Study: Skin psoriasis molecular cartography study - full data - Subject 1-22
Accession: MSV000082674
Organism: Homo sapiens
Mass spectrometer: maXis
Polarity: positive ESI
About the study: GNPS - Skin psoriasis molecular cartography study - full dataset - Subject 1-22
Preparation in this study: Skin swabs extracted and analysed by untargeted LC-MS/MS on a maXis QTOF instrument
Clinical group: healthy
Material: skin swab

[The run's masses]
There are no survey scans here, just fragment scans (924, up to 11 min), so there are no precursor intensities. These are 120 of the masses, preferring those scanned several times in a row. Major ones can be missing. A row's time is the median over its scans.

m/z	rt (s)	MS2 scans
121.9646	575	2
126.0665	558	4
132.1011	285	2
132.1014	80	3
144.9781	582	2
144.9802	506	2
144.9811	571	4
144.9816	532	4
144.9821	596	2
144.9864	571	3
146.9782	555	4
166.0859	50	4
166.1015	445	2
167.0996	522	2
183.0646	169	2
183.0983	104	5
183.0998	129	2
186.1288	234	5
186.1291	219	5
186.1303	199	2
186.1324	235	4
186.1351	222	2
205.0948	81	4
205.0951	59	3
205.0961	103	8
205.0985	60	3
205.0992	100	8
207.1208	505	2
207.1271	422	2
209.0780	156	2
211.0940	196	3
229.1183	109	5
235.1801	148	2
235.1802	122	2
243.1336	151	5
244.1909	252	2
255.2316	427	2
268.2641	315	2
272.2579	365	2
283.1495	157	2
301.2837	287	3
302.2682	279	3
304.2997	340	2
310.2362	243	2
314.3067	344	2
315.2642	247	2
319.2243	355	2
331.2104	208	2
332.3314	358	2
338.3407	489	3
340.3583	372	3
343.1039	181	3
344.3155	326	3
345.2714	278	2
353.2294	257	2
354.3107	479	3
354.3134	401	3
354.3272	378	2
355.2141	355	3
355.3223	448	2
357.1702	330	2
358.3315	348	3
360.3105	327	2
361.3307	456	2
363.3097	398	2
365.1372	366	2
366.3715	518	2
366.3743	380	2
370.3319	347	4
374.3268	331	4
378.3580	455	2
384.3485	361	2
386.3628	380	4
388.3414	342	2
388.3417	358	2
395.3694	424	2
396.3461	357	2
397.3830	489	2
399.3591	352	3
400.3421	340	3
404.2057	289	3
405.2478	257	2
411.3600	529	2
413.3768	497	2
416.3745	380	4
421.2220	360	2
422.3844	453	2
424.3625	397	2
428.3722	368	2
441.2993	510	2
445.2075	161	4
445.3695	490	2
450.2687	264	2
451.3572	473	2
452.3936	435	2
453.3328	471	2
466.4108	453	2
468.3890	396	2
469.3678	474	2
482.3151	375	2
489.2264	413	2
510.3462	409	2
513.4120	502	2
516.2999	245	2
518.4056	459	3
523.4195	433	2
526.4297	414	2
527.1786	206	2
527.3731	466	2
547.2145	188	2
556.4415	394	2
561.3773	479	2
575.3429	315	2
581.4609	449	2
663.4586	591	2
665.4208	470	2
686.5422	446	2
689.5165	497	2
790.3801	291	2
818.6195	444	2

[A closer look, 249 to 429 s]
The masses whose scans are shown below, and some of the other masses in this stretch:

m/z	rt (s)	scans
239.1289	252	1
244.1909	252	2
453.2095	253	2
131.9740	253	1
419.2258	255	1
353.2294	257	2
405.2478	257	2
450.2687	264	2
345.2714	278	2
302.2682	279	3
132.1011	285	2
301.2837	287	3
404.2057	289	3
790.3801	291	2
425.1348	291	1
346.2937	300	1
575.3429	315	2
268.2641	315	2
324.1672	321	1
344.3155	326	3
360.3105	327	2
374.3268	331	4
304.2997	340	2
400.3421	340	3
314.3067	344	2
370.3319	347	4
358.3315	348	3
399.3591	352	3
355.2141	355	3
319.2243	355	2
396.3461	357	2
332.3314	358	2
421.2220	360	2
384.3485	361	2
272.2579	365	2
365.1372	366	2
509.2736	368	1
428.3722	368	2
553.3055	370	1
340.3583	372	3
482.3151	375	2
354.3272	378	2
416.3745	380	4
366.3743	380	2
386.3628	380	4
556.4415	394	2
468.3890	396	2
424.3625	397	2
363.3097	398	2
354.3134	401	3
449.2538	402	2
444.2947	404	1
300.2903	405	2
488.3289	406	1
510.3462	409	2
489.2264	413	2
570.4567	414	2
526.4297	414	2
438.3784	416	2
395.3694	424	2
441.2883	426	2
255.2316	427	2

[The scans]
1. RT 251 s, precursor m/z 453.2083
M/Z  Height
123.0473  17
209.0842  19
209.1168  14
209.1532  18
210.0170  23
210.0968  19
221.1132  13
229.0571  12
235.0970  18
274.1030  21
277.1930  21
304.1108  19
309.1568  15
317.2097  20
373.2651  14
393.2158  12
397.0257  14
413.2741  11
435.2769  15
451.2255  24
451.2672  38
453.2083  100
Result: Best ion formula, uncertain: C21H34NaO9+. This ion alone may not settle the call.

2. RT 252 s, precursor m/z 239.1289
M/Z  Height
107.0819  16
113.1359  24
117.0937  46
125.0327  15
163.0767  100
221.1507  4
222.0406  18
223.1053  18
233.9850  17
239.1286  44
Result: Best ion formula, uncertain: C13H19O4+. A better scan would help confirm this.

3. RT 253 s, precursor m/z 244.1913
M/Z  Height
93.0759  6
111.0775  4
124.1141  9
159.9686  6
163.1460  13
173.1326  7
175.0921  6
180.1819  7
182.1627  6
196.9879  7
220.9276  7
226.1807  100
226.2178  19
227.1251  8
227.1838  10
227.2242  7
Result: Peaks explained: 226.1807 C13H24NO2+, 173.1326 C13H17+. [M+H]+ of C13H25NO3; a weak lead is N-Undecanoylglycine, CCCCCCCCCCC(=O)NCC(=O)O or something close to it. Confidence 0.56.

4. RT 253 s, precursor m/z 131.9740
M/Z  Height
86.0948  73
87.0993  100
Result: Reads as inorganic or metal-containing ion. A better scan would help confirm this. Confidence 0.71.

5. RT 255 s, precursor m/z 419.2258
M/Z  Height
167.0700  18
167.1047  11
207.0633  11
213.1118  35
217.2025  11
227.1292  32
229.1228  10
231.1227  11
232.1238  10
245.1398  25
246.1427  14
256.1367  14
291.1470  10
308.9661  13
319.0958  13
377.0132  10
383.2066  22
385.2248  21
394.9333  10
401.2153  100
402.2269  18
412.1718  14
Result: Best ion formula, uncertain: C20H35O9+.

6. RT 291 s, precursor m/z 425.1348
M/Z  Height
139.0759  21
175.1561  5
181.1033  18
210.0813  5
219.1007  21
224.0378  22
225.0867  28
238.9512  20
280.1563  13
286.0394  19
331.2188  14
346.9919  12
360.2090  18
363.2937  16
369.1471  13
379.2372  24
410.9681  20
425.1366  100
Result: Ion formula C22H26KO6+; adduct and structure open. This ion alone may not settle the call.

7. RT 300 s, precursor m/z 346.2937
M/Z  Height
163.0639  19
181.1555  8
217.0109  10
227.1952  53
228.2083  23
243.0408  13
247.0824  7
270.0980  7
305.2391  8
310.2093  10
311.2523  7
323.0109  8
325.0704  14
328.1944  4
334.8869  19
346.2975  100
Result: Best ion formula, uncertain: C19H40NO4+. A better scan would help confirm this.

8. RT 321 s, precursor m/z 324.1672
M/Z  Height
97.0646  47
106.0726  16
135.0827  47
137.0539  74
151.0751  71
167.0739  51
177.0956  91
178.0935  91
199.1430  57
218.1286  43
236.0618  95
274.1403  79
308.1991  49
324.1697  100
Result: Best ion formula, uncertain: C21H23O3+. What was isolated is the M+1 isotope of that ion.

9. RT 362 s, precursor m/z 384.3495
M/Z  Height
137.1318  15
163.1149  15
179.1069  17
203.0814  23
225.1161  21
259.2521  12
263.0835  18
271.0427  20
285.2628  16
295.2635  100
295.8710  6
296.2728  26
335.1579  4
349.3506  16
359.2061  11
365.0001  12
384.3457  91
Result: Formula candidates: C23H46NO3+ 0.28.

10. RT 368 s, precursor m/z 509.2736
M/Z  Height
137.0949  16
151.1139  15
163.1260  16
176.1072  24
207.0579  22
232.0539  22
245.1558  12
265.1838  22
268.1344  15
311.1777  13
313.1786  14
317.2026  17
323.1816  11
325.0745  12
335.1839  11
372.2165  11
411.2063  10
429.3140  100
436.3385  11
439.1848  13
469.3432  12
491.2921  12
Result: Best ion formula, uncertain: C22H46NaO9S+. A better scan would help confirm this. Much of the strong signal is not assigned to this ion.

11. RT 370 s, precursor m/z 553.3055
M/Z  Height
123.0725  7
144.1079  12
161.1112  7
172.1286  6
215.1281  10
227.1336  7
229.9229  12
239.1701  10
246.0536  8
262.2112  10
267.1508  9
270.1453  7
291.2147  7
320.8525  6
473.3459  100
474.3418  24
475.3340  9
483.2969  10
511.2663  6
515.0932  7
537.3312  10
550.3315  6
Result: Likely formula C24H50O10S ([M+Na]+, ion C24H50NaO10S+). A better scan would help confirm this. Confidence 0.72.
Candidates for C24H50O10S [M+Na]+, with the chance of each:
CCCCCCCCCCCCOCCOCCOCCOCCOCCOCCOS(=O)(=O)O 0.37
none of these 0.63

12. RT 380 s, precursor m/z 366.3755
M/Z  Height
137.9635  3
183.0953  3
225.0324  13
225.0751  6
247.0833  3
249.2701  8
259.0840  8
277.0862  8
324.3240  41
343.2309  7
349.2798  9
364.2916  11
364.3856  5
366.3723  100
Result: Best ion formula, uncertain: C24H48NO+. A better scan would help confirm this.

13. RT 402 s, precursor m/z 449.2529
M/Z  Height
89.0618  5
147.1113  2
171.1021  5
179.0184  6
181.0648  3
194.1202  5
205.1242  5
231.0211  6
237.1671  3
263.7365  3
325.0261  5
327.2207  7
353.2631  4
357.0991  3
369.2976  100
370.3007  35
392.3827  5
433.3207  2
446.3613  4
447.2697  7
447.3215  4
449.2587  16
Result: Fragments: 369.2976 C20H42NaO4+, 205.1242 C10H21O2S+, 171.1021 C9H15O3+. [M+Na]+ of C20H42O7S; a weak lead is 2-[2-(2-tetradecoxyethoxy)ethoxy]ethyl hydrogen sulfate, CCCCCCCCCCCCCCOCCOCCOCCOS(=O)(=O)O or something close to it. Confidence 0.69. Class: Organic sulfuric acids and derivatives.

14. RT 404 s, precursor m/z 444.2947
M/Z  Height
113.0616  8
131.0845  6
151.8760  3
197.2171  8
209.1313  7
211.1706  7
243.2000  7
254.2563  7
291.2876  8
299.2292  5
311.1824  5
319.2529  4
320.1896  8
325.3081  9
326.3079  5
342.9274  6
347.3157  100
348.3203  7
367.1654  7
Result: Best ion formula, uncertain: C20H46NO7S+. This ion alone may not settle the call. Confidence 0.70.

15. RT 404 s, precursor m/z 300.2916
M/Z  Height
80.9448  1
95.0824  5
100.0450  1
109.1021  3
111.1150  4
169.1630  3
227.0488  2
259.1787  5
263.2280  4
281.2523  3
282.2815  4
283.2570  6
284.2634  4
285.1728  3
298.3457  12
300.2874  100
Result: Ion formula C18H38NO2+; adduct and structure open. A better scan would help confirm this.

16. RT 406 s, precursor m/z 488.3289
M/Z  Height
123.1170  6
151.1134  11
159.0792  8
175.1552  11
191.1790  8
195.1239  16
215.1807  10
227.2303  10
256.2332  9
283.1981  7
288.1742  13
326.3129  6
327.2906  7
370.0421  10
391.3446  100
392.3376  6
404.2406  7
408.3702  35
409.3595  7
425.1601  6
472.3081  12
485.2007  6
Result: Best ion formula, uncertain: C22H50NO8S+. A better scan would help confirm this.

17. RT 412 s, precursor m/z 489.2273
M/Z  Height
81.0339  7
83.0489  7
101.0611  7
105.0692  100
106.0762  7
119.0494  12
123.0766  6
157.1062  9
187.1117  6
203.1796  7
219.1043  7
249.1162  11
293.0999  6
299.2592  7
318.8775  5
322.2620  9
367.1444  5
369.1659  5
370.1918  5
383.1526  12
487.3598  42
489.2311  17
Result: Best ion formula, uncertain: C30H33O6+. This ion alone may not settle the call. Confidence 0.86.

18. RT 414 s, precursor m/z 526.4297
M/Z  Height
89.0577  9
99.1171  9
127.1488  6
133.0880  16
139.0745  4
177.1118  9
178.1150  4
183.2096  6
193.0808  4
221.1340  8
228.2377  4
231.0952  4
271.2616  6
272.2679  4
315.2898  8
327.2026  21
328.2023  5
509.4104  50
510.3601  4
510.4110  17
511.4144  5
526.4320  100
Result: Best ion formula, uncertain: C27H60NO8+. This ion alone may not settle the call.

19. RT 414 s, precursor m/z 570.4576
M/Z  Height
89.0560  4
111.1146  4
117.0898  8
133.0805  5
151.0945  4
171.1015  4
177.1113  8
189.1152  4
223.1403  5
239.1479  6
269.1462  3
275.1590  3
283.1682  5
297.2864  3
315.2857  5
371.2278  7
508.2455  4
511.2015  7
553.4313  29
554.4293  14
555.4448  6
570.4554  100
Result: Ion formula C29H64NO9+; adduct and structure open. Confidence 0.95. Class: Organooxygen compounds. A better scan would help confirm this.

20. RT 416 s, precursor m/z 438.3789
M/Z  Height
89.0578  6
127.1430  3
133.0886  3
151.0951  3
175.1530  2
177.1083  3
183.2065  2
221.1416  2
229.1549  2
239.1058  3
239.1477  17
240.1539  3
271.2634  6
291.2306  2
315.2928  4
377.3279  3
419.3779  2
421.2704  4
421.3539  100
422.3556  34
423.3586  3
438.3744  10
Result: Likely formula C23H48O6 ([M+NH4]+, ion C23H52NO6+). A better scan would help confirm this. Confidence 0.72.
Candidates for C23H48O6 [M+NH4]+, with the chance of each:
2-[2-[2-[2-(2-tridecoxyethoxy)ethoxy]ethoxy]ethoxy]ethanol, CCCCCCCCCCCCCOCCOCCOCCOCCOCCO 0.10
CC(C)CCCCCCCCCCOCCOCCOCCOCCOCCO 0.03
none of these 0.87

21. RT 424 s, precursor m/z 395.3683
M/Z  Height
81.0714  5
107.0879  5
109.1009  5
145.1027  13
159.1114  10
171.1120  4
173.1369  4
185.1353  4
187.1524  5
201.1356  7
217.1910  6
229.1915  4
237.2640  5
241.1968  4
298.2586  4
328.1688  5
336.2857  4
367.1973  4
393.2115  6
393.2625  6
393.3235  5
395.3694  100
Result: Best ion formula, uncertain: C29H47+. A better scan would help confirm this.

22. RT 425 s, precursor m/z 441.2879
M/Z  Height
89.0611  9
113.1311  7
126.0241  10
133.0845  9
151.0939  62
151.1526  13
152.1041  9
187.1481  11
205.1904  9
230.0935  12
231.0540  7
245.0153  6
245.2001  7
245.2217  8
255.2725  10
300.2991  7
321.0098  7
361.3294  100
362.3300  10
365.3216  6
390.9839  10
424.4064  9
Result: [M+H]+ of C21H44O7S; a weak lead is 2-[2-(2-pentadecoxyethoxy)ethoxy]ethyl hydrogen sulfate, CCCCCCCCCCCCCCCOCCOCCOCCOS(=O)(=O)O or something close to it. A better scan would help confirm this. Confidence 0.61.

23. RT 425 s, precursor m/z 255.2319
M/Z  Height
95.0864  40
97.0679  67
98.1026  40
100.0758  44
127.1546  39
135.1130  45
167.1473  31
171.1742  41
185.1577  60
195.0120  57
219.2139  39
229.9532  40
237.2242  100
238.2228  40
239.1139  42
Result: Peaks explained: 171.1742 C11H23O+, 95.0864 C7H11+. Likely formula C16H30O2 ([M+H]+, ion C16H31O2+). Much of the strong signal is not assigned to this ion.

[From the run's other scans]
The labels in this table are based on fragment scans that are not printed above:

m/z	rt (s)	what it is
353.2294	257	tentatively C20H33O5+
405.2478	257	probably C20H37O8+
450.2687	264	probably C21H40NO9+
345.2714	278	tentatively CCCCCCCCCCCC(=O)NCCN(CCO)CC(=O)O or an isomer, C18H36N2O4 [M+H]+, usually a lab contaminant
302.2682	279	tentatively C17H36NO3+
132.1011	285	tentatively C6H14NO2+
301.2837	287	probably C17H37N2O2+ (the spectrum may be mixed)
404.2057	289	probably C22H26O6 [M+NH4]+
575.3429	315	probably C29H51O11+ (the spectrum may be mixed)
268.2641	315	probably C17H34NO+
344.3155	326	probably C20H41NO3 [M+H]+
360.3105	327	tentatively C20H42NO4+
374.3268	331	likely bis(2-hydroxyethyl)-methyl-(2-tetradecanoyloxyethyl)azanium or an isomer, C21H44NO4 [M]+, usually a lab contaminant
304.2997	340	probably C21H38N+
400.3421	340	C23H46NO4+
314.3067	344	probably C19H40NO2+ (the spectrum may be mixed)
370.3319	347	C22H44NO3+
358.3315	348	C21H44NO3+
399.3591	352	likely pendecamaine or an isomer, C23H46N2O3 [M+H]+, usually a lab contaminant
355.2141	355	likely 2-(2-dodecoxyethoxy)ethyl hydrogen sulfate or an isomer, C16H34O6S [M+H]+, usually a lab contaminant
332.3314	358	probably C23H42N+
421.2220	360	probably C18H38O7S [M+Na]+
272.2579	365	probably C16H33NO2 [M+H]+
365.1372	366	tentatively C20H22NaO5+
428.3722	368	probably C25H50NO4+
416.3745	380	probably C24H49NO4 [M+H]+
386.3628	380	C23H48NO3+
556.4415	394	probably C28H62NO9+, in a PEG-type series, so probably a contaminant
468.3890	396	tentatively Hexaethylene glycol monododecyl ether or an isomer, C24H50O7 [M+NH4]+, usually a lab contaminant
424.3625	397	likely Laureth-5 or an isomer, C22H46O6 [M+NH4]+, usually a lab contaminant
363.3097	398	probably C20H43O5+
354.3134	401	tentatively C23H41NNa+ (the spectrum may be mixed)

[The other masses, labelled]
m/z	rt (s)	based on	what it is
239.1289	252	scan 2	tentatively C13H19O4+
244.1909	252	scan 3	tentatively N-Undecanoylglycine or an isomer, C13H25NO3 [M+H]+
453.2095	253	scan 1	tentatively C21H34NaO9+
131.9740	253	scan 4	probably an inorganic or metal-containing ion
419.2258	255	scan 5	tentatively C20H35O9+
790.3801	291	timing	probably [2M+NH4]+ of the molecule that gives 404.2057 (C22H26O6)
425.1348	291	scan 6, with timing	probably [M+K]+ of the molecule that gives 404.2057 (C22H26O6)
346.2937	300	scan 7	tentatively C19H40NO4+
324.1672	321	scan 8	perhaps an isotope peak of C21H23O3+
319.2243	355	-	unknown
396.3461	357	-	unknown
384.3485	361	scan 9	unknown
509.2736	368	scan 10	tentatively C22H46NaO9S+ (the spectrum may be mixed)
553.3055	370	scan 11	probably C24H50O10S [M+Na]+
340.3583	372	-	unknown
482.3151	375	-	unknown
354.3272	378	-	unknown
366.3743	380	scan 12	tentatively C24H48NO+
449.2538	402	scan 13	tentatively 2-[2-(2-tetradecoxyethoxy)ethoxy]ethyl hydrogen sulfate or an isomer, C20H42O7S [M+Na]+, usually a lab contaminant
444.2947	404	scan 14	tentatively C20H46NO7S+
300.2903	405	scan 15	probably C18H38NO2+
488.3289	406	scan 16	tentatively C22H50NO8S+
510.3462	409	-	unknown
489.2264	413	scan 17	tentatively C30H33O6+
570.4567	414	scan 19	probably C29H64NO9+, in a PEG-type series, so probably a contaminant
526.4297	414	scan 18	tentatively C27H60NO8+, in a PEG-type series, so probably a contaminant
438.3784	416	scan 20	probably C23H48O6 [M+NH4]+, in a PEG-type series, so probably a contaminant
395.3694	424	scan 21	tentatively C29H47+
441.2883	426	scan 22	tentatively 2-[2-(2-pentadecoxyethoxy)ethoxy]ethyl hydrogen sulfate or an isomer, C21H44O7S [M+H]+, usually a lab contaminant
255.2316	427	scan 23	probably C16H30O2 [M+H]+ (the spectrum may be mixed)

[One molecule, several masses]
- At 289 s, 3 masses probably come from one molecule, C22H26O6: 404.2057 [M+NH4]+, 425.1348 [M+K]+ and 790.3801 [2M+NH4]+.